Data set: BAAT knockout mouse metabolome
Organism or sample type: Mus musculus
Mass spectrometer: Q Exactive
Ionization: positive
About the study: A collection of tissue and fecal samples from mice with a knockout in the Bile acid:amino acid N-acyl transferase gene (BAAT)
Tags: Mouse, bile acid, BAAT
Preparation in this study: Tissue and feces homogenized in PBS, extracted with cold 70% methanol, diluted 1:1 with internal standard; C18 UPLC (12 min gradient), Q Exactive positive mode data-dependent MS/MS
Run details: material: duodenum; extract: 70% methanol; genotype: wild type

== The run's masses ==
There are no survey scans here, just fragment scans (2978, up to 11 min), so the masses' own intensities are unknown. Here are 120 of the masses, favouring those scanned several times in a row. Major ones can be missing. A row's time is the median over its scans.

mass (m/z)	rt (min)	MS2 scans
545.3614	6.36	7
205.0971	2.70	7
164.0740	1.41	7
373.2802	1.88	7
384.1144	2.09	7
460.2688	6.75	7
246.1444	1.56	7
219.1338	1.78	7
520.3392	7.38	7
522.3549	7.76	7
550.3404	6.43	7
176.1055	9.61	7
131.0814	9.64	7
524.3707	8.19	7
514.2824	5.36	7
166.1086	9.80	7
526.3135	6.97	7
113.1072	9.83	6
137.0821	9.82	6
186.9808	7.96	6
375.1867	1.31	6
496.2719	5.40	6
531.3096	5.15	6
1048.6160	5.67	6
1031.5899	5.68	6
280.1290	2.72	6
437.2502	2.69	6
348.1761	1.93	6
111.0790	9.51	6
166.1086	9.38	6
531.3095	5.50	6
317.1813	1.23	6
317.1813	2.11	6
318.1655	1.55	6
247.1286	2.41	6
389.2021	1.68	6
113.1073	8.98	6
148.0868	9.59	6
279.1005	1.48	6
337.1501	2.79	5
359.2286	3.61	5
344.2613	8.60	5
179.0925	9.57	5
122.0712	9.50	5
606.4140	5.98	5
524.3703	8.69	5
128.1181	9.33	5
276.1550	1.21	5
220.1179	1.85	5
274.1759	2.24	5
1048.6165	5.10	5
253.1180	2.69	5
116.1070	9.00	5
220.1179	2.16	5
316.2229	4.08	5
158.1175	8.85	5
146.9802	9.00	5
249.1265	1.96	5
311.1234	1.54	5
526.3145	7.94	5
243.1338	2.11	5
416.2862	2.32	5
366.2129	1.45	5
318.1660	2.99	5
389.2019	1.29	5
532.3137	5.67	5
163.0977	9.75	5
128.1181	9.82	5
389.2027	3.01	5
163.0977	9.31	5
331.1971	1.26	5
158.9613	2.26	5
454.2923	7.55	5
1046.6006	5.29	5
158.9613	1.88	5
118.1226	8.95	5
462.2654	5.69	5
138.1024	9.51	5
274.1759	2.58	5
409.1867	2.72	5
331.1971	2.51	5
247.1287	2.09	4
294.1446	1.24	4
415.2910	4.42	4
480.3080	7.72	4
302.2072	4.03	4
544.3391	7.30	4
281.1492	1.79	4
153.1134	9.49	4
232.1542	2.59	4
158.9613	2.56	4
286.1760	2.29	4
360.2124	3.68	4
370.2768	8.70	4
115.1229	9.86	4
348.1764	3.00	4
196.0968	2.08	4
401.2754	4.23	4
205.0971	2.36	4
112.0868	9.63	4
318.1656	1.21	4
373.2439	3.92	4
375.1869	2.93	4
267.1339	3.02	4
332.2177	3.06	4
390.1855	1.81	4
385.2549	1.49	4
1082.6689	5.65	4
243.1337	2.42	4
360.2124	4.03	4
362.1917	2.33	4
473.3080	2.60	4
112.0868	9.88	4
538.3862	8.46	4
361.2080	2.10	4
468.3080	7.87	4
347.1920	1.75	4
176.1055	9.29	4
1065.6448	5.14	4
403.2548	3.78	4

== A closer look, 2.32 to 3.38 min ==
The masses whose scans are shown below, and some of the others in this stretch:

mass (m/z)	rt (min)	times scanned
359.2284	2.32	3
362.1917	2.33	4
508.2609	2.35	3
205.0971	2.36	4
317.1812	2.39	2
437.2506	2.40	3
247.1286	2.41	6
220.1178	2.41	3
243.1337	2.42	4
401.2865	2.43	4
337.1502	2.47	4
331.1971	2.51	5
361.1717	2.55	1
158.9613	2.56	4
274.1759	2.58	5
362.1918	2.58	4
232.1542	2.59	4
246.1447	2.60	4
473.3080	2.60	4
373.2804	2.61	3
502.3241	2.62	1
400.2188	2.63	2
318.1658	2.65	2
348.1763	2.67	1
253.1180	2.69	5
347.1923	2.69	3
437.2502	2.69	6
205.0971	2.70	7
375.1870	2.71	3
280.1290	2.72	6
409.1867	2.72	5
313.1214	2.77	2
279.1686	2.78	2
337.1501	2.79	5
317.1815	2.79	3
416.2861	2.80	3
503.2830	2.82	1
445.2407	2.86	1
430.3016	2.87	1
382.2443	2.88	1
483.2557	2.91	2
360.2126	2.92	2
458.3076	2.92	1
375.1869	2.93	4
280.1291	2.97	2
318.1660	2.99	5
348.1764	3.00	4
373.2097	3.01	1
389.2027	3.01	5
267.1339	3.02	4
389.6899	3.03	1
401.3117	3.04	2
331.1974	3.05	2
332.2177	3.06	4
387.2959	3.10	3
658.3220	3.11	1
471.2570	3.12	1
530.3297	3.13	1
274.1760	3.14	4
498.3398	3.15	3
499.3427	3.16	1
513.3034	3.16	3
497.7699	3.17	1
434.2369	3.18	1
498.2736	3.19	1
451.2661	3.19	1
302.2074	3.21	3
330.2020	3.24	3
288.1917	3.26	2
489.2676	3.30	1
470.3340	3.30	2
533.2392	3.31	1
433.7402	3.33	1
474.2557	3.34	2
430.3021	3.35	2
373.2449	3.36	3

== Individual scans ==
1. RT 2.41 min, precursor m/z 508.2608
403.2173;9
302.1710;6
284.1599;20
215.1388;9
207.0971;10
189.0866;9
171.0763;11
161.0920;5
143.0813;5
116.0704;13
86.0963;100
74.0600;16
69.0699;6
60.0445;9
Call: Likely formula C20H37N5O10 ([M+H]+, ion C20H38N5O10+). (p = 0.86).
Peak assignments: 60.0445 C2H6NO+ | 69.0699 C5H9+ | 74.0600 C3H8NO+ | 86.0963 C5H12N+ | 116.0704 C5H10NO2+ | 143.0813 C6H11N2O2+ | 161.0920 C6H13N2O3+ | 171.0763 C7H11N2O3+ | 189.0866 C7H13N2O4+ | 207.0971 C7H15N2O5+ | 215.1388 C10H19N2O3+ | 284.1599 C13H22N3O4+ | 302.1710 C13H24N3O5+ | 403.2173 C17H31N4O7+

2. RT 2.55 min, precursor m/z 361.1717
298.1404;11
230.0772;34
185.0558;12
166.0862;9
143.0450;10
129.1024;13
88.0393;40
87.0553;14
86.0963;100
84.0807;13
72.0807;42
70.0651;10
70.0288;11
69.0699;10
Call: Tentatively Asn-Asp-Ile, CCC(C)C(NC(=O)C(CC(=O)O)NC(=O)C(N)CC(N)=O)C(=O)O or a related isomer (C14H24N4O7, [M+H]+). (p = 0.51). Class: Polypeptides.
Peak assignments: 69.0699 C5H9+ | 70.0288 C3H4NO+ | 70.0651 C4H8N+ | 72.0807 C4H10N+ | 84.0807 C5H10N+ | 86.0963 C5H12N+ | 87.0553 C3H7N2O+ | 88.0393 C3H6NO2+ | 129.1024 C6H13N2O+ | 143.0450 C5H7N2O3+ | 166.0862 C9H12NO2+ | 185.0558 C7H9N2O4+ | 230.0772 C8H12N3O5+ | 298.1404 C13H20N3O5+ (CH5NO2 lost)
Ranked candidates for C14H24N4O7 [M+H]+: Asn-Asp-Ile, CCC(C)C(NC(=O)C(CC(=O)O)NC(=O)C(N)CC(N)=O)C(=O)O (0.26) | Asn-Asp-Leu, CC(C)CC(NC(=O)C(CC(=O)O)NC(=O)C(N)CC(N)=O)C(=O)O (0.05) | not listed (0.69)

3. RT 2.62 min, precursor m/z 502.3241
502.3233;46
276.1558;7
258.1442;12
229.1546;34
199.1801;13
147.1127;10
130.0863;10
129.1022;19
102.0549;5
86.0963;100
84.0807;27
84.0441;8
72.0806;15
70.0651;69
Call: Ion formula probably C23H44N5O7+. (p = 0.56).
Peak assignments: 70.0651 C4H8N+ | 72.0806 C4H10N+ | 84.0441 C4H6NO+ | 84.0807 C5H10N+ | 86.0963 C5H12N+ | 102.0549 C4H8NO2+ | 129.1022 C6H13N2O+ | 130.0863 C6H12NO2+ | 147.1127 C6H15N2O2+ | 199.1801 C11H23N2O+ | 229.1546 C11H21N2O3+ | 258.1442 C11H20N3O4+ | 276.1558 C11H22N3O5+ | 502.3233 precursor

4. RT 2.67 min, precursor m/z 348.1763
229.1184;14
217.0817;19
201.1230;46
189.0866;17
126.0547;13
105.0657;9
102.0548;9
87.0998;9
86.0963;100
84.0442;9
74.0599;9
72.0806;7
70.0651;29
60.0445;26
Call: Tentatively Ile-Asp-Thr, CCC(C)C(N)C(=O)NC(CC(=O)O)C(=O)NC(C(=O)O)C(C)O or a related isomer (C14H25N3O7, [M+H]+). (p = 0.51). Class: Polypeptides.
Peak assignments: 60.0445 C2H6NO+ | 70.0651 C4H8N+ | 72.0806 C4H10N+ | 74.0599 C3H8NO+ | 84.0442 C4H6NO+ | 86.0963 C5H12N+ | 102.0548 C4H8NO2+ | 105.0657 C3H9N2O2+ | 126.0547 C6H8NO2+ | 189.0866 C7H13N2O4+ | 201.1230 C9H17N2O3+ | 217.0817 C8H13N2O5+ | 229.1184 C10H17N2O4+
Ranked candidates for C14H25N3O7 [M+H]+: Ile-Asp-Thr, CCC(C)C(N)C(=O)NC(CC(=O)O)C(=O)NC(C(=O)O)C(C)O (0.35) | Leu-Asp-Thr, CC(C)CC(N)C(=O)NC(CC(=O)O)C(=O)NC(C(=O)O)C(C)O (0.05) | not listed (0.60)

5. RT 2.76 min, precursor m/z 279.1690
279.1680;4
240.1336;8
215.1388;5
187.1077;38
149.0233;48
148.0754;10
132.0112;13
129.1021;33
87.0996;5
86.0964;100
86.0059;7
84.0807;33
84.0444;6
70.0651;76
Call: Small ions: 129.1021 C6H13N2O+, 86.0964 C5H12N+, 84.0807 C5H10N+, 84.0444 C4H6NO+, 70.0651 C4H8N+. Commonly read as 86.0964 (leucine or isoleucine immonium), 84.0807 (lysine or pipecolate immonium), 70.0651 (proline immonium), though other structures fit. Ranked ion formulas (unconfirmed): C15H23N2O3+, score 0.14. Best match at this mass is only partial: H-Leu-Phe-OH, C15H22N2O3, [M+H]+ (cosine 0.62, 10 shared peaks).

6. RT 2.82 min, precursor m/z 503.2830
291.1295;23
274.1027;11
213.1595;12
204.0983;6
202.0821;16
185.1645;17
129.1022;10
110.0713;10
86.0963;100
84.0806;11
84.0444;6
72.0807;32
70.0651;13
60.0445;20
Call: Small ions: 129.1022 C6H13N2O+, 110.0713 C5H8N3+, 86.0963 C5H12N+, 84.0806 C5H10N+, 84.0444 C4H6NO+, 72.0807 C4H10N+, 70.0651 C4H8N+, 60.0445 C2H6NO+. Commonly read as 86.0963 (leucine or isoleucine immonium), though other structures fit. Ranked ion formulas (unconfirmed): C24H40N4NaO6+, score 0.09. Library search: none.

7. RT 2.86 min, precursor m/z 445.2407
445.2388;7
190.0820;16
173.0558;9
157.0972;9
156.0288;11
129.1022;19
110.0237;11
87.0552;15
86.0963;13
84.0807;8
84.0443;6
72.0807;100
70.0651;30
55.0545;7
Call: Likely formula C18H32N6O7 ([M+H]+, ion C18H33N6O7+). (p = 0.88).
Peak assignments: 55.0545 C4H7+ | 70.0651 C4H8N+ | 72.0807 C4H10N+ | 84.0443 C4H6NO+ | 84.0807 C5H10N+ | 86.0963 C5H12N+ | 87.0552 C3H7N2O+ | 110.0237 C5H4NO2+ | 129.1022 C6H13N2O+ | 156.0288 C6H6NO4+ | 157.0972 C7H13N2O2+ | 173.0558 C6H9N2O4+ | 190.0820 C6H12N3O4+ | 445.2388 precursor

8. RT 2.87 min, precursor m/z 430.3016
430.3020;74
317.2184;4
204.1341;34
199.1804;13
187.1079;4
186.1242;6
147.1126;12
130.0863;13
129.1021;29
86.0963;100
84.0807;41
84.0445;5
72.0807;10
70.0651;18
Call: Tentatively CCC(C)C(N)C(=O)NC(C(=O)NC(C)C(=O)NC(CCCCN)C(=O)O)C(C)C or a related isomer (C20H39N5O5, [M+H]+). (p = 0.52). Class: Polypeptides.
Peak assignments: 70.0651 C4H8N+ | 72.0807 C4H10N+ | 84.0445 C4H6NO+ | 84.0807 C5H10N+ | 86.0963 C5H12N+ | 129.1021 C6H13N2O+ | 130.0863 C6H12NO2+ | 147.1126 C6H15N2O2+ | 186.1242 C8H16N3O2+ | 187.1079 C8H15N2O3+ | 199.1804 C11H23N2O+ | 204.1341 C8H18N3O3+ | 430.3020 precursor

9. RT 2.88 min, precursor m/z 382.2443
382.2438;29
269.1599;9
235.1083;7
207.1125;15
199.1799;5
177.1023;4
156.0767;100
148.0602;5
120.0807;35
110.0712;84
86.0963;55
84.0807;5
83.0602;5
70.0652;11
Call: Tentatively CCC(C)C(NC(=O)C(N)Cc1cnc[nH]1)C(=O)NC(CC(C)C)C(=O)O or a related isomer (C18H31N5O4, [M+H]+). (p = 0.51). Class: Polypeptides.
Peak assignments: 70.0652 C4H8N+ | 83.0602 C4H7N2+ | 84.0807 C5H10N+ | 86.0963 C5H12N+ | 110.0712 C5H8N3+ | 120.0807 C8H10N+ | 148.0602 C5H10NO4+ | 156.0767 C6H10N3O2+ | 177.1023 C10H13N2O+ | 199.1799 C11H23N2O+ | 207.1125 C11H15N2O2+ | 235.1083 C12H15N2O3+ | 269.1599 C12H21N4O3+ | 382.2438 precursor

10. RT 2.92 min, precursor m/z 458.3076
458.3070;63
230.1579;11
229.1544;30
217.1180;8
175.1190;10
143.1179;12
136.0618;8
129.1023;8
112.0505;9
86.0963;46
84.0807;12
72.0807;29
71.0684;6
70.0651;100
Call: Ion formula probably C20H40N7O5+. (p = 0.72).
Peak assignments: 70.0651 C4H8N+ | 72.0807 C4H10N+ | 84.0807 C5H10N+ | 86.0963 C5H12N+ | 112.0505 C4H6N3O+ | 129.1023 C6H13N2O+ | 136.0618 C5H6N5+ | 143.1179 C7H15N2O+ | 175.1190 C6H15N4O2+ | 217.1180 C9H17N2O4+ | 229.1544 C11H21N2O3+ | 458.3070 precursor

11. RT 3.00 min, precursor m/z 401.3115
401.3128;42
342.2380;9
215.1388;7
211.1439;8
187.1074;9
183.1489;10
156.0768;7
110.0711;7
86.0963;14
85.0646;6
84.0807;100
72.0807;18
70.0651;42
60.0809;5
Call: Ion formula probably C20H41N4O4+. (p = 0.74).
Peak assignments: 60.0809 C3H10N+ | 70.0651 C4H8N+ | 72.0807 C4H10N+ | 84.0807 C5H10N+ | 85.0646 C5H9O+ | 86.0963 C5H12N+ | 110.0711 C5H8N3+ | 156.0768 C6H10N3O2+ | 183.1489 C10H19N2O+ | 187.1074 C8H15N2O3+ | 211.1439 C11H19N2O2+ | 215.1388 C10H19N2O3+ | 342.2380 C17H32N3O4+ (C3H9N lost) | 401.3128 precursor

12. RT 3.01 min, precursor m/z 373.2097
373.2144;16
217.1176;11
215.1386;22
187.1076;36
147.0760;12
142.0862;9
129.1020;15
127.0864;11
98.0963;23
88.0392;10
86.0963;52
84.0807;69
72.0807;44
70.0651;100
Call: Small ions: 147.0760 C5H11N2O3+, 142.0862 C7H12NO2+, 129.1020 C6H13N2O+, 127.0864 C6H11N2O+, 98.0963 C6H12N+, 88.0392 C3H6NO2+, 86.0963 C5H12N+, 84.0807 C5H10N+, 72.0807 C4H10N+, 70.0651 C4H8N+. Commonly read as 86.0963 (leucine or isoleucine immonium), 84.0807 (lysine or pipecolate immonium), 70.0651 (proline immonium), though other structures fit. Ranked ion formulas (unconfirmed): C14H34N2O7P+, score 0.08. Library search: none.

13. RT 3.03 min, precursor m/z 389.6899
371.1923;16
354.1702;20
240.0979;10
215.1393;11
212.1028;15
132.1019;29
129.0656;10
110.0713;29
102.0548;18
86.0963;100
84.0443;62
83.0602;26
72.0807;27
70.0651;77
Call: Small ions: 132.1019 C6H14NO2+, 129.0656 C5H9N2O2+, 110.0713 C5H8N3+, 102.0548 C4H8NO2+, 86.0963 C5H12N+, 84.0443 C4H6NO+, 83.0602 C4H7N2+, 72.0807 C4H10N+, 70.0651 C4H8N+. Commonly read as 110.0713 (histidine immonium), 86.0963 (leucine or isoleucine immonium), 84.0443 (glutamate or glutamine fragment), though other structures fit. No confident formula. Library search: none.

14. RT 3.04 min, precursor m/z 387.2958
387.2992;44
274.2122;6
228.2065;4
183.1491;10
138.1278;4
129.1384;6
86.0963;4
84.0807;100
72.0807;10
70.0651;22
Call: Likely formula C19H38N4O4 ([M+H]+, ion C19H39N4O4+). (p = 0.86). Class: Carboxylic acids and derivatives.
Peak assignments: 70.0651 C4H8N+ | 72.0807 C4H10N+ | 84.0807 C5H10N+ | 129.1384 C7H17N2+ | 183.1491 C10H19N2O+ | 228.2065 C12H26N3O+ | 274.2122 C13H28N3O3+ | 387.2992 precursor
Ranked candidates for C19H38N4O4 [M+H]+: CCC(C)C(NC(=O)C(NC(=O)C(N)CCCCN(C)C)C(C)C)C(=O)O (in silico) (0.05) | CC(C)CC(NC(=O)C(NC(=O)C(N)CCCCN(C)C)C(C)C)C(=O)O (in silico) (0.05) | not listed (0.90)

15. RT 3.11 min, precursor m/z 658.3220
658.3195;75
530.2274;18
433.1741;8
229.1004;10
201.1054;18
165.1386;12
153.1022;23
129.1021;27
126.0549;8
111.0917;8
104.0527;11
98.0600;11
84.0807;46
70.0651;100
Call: Likely formula C28H47N7O9S ([M+H]+, ion C28H48N7O9S+). (p = 0.79).
Peak assignments: 70.0651 C4H8N+ | 84.0807 C5H10N+ | 98.0600 C5H8NO+ | 104.0527 C4H10NS+ | 111.0917 C6H11N2+ | 126.0549 C6H8NO2+ | 129.1021 C6H13N2O+ | 153.1022 C8H13N2O+ | 165.1386 C10H17N2+ | 201.1054 C9H17N2OS+ | 530.2274 C22H36N5O8S+ | 658.3195 precursor
Ranked candidates for C28H47N7O9S [M+H]+: CSCCC(NC(=O)C1CCCN1C(=O)C1CCCN1C(=O)C(N)CCCCN)C(=O)NC(CC(=O)O)C(=O)NC(C)C(=O)O (in silico) (0.15) | not listed (0.85)

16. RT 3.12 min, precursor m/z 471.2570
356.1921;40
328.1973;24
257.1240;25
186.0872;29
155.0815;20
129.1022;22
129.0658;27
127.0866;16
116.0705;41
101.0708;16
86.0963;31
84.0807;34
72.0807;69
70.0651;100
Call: Likely formula C20H34N6O7 ([M+H]+, ion C20H35N6O7+). (p = 0.89).
Peak assignments: 70.0651 C4H8N+ | 72.0807 C4H10N+ | 84.0807 C5H10N+ | 86.0963 C5H12N+ | 101.0708 C4H9N2O+ | 116.0705 C5H10NO2+ | 127.0866 C6H11N2O+ | 129.0658 C5H9N2O2+ | 129.1022 C6H13N2O+ | 155.0815 C7H11N2O2+ | 186.0872 C7H12N3O3+ | 257.1240 C10H17N4O4+ | 328.1973 C14H26N5O4+ | 356.1921 C15H26N5O5+

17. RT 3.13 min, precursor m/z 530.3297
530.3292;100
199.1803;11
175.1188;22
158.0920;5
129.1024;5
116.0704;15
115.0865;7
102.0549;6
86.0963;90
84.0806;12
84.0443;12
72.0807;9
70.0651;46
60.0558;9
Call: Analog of leucylisoleucylarginine (CCC(C)C(NC(=O)C(N)CC(C)C)C(=O)NC(CCCN=C(N)N)C(=O)O); mass difference +129.0426, +C5H7NO3. That gives C23H43N7O7 ([M+H]+). Likely change: a glutamyl residue added. The formula is firmer than the structure.
Peak assignments: 70.0651 C4H8N+ | 72.0807 C4H10N+ | 84.0443 C4H6NO+ | 84.0806 C5H10N+ | 86.0963 C5H12N+ | 102.0549 C4H8NO2+ | 115.0865 C5H11N2O+ | 116.0704 C5H10NO2+ | 129.1024 C6H13N2O+ | 158.0920 C6H12N3O2+ | 175.1188 C6H15N4O2+ | 199.1803 C11H23N2O+ | 530.3292 precursor

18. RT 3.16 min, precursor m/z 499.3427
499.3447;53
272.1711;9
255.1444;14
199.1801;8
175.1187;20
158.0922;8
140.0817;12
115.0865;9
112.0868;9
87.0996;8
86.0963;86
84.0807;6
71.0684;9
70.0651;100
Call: Ion formula probably C23H44N7O5+. What was isolated is the M+1 isotope of that ion. (p = 0.72)

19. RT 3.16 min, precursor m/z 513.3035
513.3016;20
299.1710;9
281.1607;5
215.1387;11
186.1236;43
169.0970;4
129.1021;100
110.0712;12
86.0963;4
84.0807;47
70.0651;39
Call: Ion formula probably C23H41N6O7+. This ion alone may not settle the call. (p = 0.66).
Peak assignments: 70.0651 C4H8N+ | 84.0807 C5H10N+ | 110.0712 C5H8N3+ | 129.1021 C6H13N2O+ | 186.1236 C8H16N3O2+ | 215.1387 C10H19N2O3+ | 281.1607 C13H21N4O3+ | 299.1710 C13H23N4O4+ | 513.3016 precursor

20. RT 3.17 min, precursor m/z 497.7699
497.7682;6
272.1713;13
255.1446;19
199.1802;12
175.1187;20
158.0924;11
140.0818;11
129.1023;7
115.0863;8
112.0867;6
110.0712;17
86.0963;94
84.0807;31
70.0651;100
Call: Small ions: 158.0924 C6H12N3O2+, 140.0818 C6H10N3O+, 129.1023 C6H13N2O+, 115.0863 C5H11N2O+, 112.0867 C5H10N3+, 110.0712 C5H8N3+, 86.0963 C5H12N+, 84.0807 C5H10N+, 70.0651 C4H8N+. Commonly read as 110.0712 (histidine immonium), 86.0963 (leucine or isoleucine immonium), 84.0807 (lysine or pipecolate immonium), though other structures fit. No confident formula. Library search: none.

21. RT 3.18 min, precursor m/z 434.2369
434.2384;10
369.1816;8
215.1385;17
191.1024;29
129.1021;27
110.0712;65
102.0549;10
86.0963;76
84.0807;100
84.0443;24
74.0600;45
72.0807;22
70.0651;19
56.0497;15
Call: Small ions: 129.1021 C6H13N2O+, 110.0712 C5H8N3+, 102.0549 C4H8NO2+, 86.0963 C5H12N+, 84.0807 C5H10N+, 84.0443 C4H6NO+, 74.0600 C3H8NO+, 72.0807 C4H10N+, 70.0651 C4H8N+, 56.0497 C3H6N+. Commonly read as 110.0712 (histidine immonium), 86.0963 (leucine or isoleucine immonium), 84.0807 (lysine or pipecolate immonium), though other structures fit. No confident formula. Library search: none.

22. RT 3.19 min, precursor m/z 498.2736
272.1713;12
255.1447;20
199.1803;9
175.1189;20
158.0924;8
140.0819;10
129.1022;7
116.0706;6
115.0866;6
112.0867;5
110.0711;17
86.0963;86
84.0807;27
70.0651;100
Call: Small ions: 158.0924 C6H12N3O2+, 140.0819 C6H10N3O+, 129.1022 C6H13N2O+, 116.0706 C5H10NO2+, 115.0866 C5H11N2O+, 112.0867 C5H10N3+, 110.0711 C5H8N3+, 86.0963 C5H12N+, 84.0807 C5H10N+, 70.0651 C4H8N+. Commonly read as 110.0711 (histidine immonium), 86.0963 (leucine or isoleucine immonium), 84.0807 (lysine or pipecolate immonium), though other structures fit. Ranked ion formulas (unconfirmed): C23H40N5O5S+, score 0.29. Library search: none.

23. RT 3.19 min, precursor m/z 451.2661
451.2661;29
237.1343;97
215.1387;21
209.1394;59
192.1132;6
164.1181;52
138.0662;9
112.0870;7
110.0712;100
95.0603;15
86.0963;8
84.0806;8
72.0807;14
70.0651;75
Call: Ion formula probably C21H35N6O5+. (p = 0.89).
Peak assignments: 70.0651 C4H8N+ | 72.0807 C4H10N+ | 84.0806 C5H10N+ | 86.0963 C5H12N+ | 95.0603 C5H7N2+ | 110.0712 C5H8N3+ | 112.0870 C5H10N3+ | 138.0662 C6H8N3O+ | 164.1181 C9H14N3+ | 192.1132 C10H14N3O+ | 209.1394 C10H17N4O+ | 215.1387 C10H19N2O3+ | 237.1343 C11H17N4O2+ | 451.2661 precursor

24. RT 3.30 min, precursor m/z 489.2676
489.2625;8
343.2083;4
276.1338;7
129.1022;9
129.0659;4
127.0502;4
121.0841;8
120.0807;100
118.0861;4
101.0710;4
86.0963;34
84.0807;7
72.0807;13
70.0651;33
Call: Small ions: 129.1022 C6H13N2O+, 120.0807 C8H10N+, 86.0963 C5H12N+, 84.0807 C5H10N+, 72.0807 C4H10N+, 70.0651 C4H8N+. Commonly read as 120.0807 (phenylalanine immonium), 70.0651 (proline immonium), though other structures fit. Ranked ion formulas (unconfirmed): C23H38N4NaO6+, score 0.24. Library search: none.

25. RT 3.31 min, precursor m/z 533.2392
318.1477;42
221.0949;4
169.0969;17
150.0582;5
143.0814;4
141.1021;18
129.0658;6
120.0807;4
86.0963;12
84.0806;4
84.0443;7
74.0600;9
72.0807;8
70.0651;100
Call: Likely formula C21H36N6O8S ([M+H]+, ion C21H37N6O8S+). (p = 0.75).
Peak assignments: 70.0651 C4H8N+ | 72.0807 C4H10N+ | 74.0600 C3H8NO+ | 84.0443 C4H6NO+ | 84.0806 C5H10N+ | 86.0963 C5H12N+ | 120.0807 C8H10N+ | 129.0658 C5H9N2O2+ | 141.1021 C7H13N2O+ | 143.0814 C6H11N2O2+ | 150.0582 C5H12NO2S+ | 169.0969 C8H13N2O2+ | 318.1477 C13H24N3O4S+
Ranked candidates for C21H36N6O8S [M+H]+: CSCCC(NC(=O)C(C)NC(=O)C1CCCN1C(=O)C(NC(=O)C(N)CC(N)=O)C(C)O)C(=O)O (in silico) (0.11) | not listed (0.89)

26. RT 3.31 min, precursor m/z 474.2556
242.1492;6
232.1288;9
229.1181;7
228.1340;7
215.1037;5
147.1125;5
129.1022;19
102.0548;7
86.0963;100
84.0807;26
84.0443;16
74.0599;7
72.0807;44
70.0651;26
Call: Likely formula C20H35N5O8 ([M+H]+, ion C20H36N5O8+). (p = 0.76).
Peak assignments: 70.0651 C4H8N+ | 72.0807 C4H10N+ | 74.0599 C3H8NO+ | 84.0443 C4H6NO+ | 84.0807 C5H10N+ | 86.0963 C5H12N+ | 102.0548 C4H8NO2+ | 129.1022 C6H13N2O+ | 147.1125 C6H15N2O2+ | 228.1340 C10H18N3O3+ | 229.1181 C10H17N2O4+ | 232.1288 C9H18N3O4+ | 242.1492 C11H20N3O3+

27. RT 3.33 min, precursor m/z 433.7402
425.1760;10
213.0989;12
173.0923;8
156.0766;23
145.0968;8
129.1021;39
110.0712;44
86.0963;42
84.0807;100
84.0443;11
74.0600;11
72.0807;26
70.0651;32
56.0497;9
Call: Small ions: 173.0923 C7H13N2O3+, 156.0766 C6H10N3O2+, 145.0968 C6H13N2O2+, 129.1021 C6H13N2O+, 110.0712 C5H8N3+, 86.0963 C5H12N+, 84.0807 C5H10N+, 84.0443 C4H6NO+, 74.0600 C3H8NO+, 72.0807 C4H10N+, 70.0651 C4H8N+, 56.0497 C3H6N+. Commonly read as 110.0712 (histidine immonium), 86.0963 (leucine or isoleucine immonium), 84.0807 (lysine or pipecolate immonium), though other structures fit. No confident formula. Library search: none.

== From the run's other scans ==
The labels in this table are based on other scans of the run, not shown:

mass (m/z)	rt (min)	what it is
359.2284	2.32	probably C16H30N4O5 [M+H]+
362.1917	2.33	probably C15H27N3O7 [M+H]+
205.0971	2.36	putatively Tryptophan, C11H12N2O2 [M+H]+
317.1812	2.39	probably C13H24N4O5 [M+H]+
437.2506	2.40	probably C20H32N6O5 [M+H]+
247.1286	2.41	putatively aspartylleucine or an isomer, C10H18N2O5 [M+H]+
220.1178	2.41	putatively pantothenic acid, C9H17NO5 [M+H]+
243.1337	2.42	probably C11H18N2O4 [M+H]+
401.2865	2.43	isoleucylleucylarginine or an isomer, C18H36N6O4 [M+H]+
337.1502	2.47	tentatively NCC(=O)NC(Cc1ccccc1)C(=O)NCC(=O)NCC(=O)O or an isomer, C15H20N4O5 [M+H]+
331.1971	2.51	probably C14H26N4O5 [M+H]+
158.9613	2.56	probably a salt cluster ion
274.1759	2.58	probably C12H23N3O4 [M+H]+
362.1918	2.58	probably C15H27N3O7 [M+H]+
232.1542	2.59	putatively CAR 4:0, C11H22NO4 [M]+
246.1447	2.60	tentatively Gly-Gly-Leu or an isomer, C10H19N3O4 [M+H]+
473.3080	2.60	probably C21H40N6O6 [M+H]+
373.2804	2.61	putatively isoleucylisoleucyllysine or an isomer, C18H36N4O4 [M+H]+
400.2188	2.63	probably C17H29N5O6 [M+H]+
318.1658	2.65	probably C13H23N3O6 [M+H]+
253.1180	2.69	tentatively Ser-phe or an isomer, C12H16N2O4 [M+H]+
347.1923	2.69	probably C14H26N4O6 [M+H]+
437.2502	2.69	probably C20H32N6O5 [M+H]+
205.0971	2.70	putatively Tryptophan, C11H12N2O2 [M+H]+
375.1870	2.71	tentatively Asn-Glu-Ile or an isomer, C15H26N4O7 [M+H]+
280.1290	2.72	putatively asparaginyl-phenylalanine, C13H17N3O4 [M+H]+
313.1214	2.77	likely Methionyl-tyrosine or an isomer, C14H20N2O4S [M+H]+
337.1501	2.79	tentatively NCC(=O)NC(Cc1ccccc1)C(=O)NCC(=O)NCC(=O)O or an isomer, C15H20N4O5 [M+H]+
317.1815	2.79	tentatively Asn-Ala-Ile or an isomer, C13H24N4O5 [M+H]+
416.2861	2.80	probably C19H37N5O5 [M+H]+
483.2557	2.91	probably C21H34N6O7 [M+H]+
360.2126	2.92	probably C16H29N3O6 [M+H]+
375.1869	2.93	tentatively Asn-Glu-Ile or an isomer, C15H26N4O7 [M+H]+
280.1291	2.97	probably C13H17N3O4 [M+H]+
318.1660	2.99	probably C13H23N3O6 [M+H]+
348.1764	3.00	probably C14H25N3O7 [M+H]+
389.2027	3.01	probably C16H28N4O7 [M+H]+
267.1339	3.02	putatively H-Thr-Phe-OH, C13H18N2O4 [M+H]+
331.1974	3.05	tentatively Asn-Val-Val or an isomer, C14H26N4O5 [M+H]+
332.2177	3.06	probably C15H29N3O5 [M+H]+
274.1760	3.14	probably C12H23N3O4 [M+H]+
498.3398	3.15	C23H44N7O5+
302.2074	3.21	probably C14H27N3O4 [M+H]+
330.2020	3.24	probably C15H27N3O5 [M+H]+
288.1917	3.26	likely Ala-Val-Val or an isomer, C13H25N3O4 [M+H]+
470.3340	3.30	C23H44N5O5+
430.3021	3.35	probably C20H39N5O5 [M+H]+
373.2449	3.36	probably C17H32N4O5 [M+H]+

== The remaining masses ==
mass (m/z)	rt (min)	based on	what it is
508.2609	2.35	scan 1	probably C20H37N5O10 [M+H]+
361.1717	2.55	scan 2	tentatively Asn-Asp-Ile or an isomer, C14H24N4O7 [M+H]+
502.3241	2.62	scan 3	tentatively C23H44N5O7+
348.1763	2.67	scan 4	tentatively Ile-Asp-Thr or an isomer, C14H25N3O7 [M+H]+
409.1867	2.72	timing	probably [2M+H]+ of the molecule that gives 205.0971 (putatively Tryptophan)
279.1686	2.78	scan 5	unknown
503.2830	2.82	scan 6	unknown
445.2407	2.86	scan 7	probably C18H32N6O7 [M+H]+
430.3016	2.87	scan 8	tentatively CCC(C)C(N)C(=O)NC(C(=O)NC(C)C(=O)NC(CCCCN)C(=O)O)C(C)C or an isomer, C20H39N5O5 [M+H]+
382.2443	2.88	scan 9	tentatively CCC(C)C(NC(=O)C(N)Cc1cnc[nH]1)C(=O)NC(CC(C)C)C(=O)O or an isomer, C18H31N5O4 [M+H]+
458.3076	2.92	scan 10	tentatively C20H40N7O5+
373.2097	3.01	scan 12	unknown
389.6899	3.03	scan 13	unknown
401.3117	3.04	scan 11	tentatively C20H41N4O4+
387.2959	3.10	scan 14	probably C19H38N4O4 [M+H]+
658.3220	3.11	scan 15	probably C28H47N7O9S [M+H]+
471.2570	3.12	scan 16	probably C20H34N6O7 [M+H]+
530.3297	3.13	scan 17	probably C23H43N7O7 [M+H]+
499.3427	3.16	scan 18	perhaps an isotope peak of C23H44N7O5+
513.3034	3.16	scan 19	tentatively C23H41N6O7+
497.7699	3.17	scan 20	unknown
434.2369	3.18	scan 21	unknown
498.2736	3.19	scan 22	unknown
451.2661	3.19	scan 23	tentatively C21H35N6O5+
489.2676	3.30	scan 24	unknown
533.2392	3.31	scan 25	probably C21H36N6O8S [M+H]+
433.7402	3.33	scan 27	unknown
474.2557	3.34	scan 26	probably C20H35N5O8 [M+H]+

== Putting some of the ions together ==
- At 2.70 min, 2 masses probably come from one molecule, putatively Tryptophan (C11H12N2O2): 205.0971 [M+H]+ and 409.1867 [2M+H]+.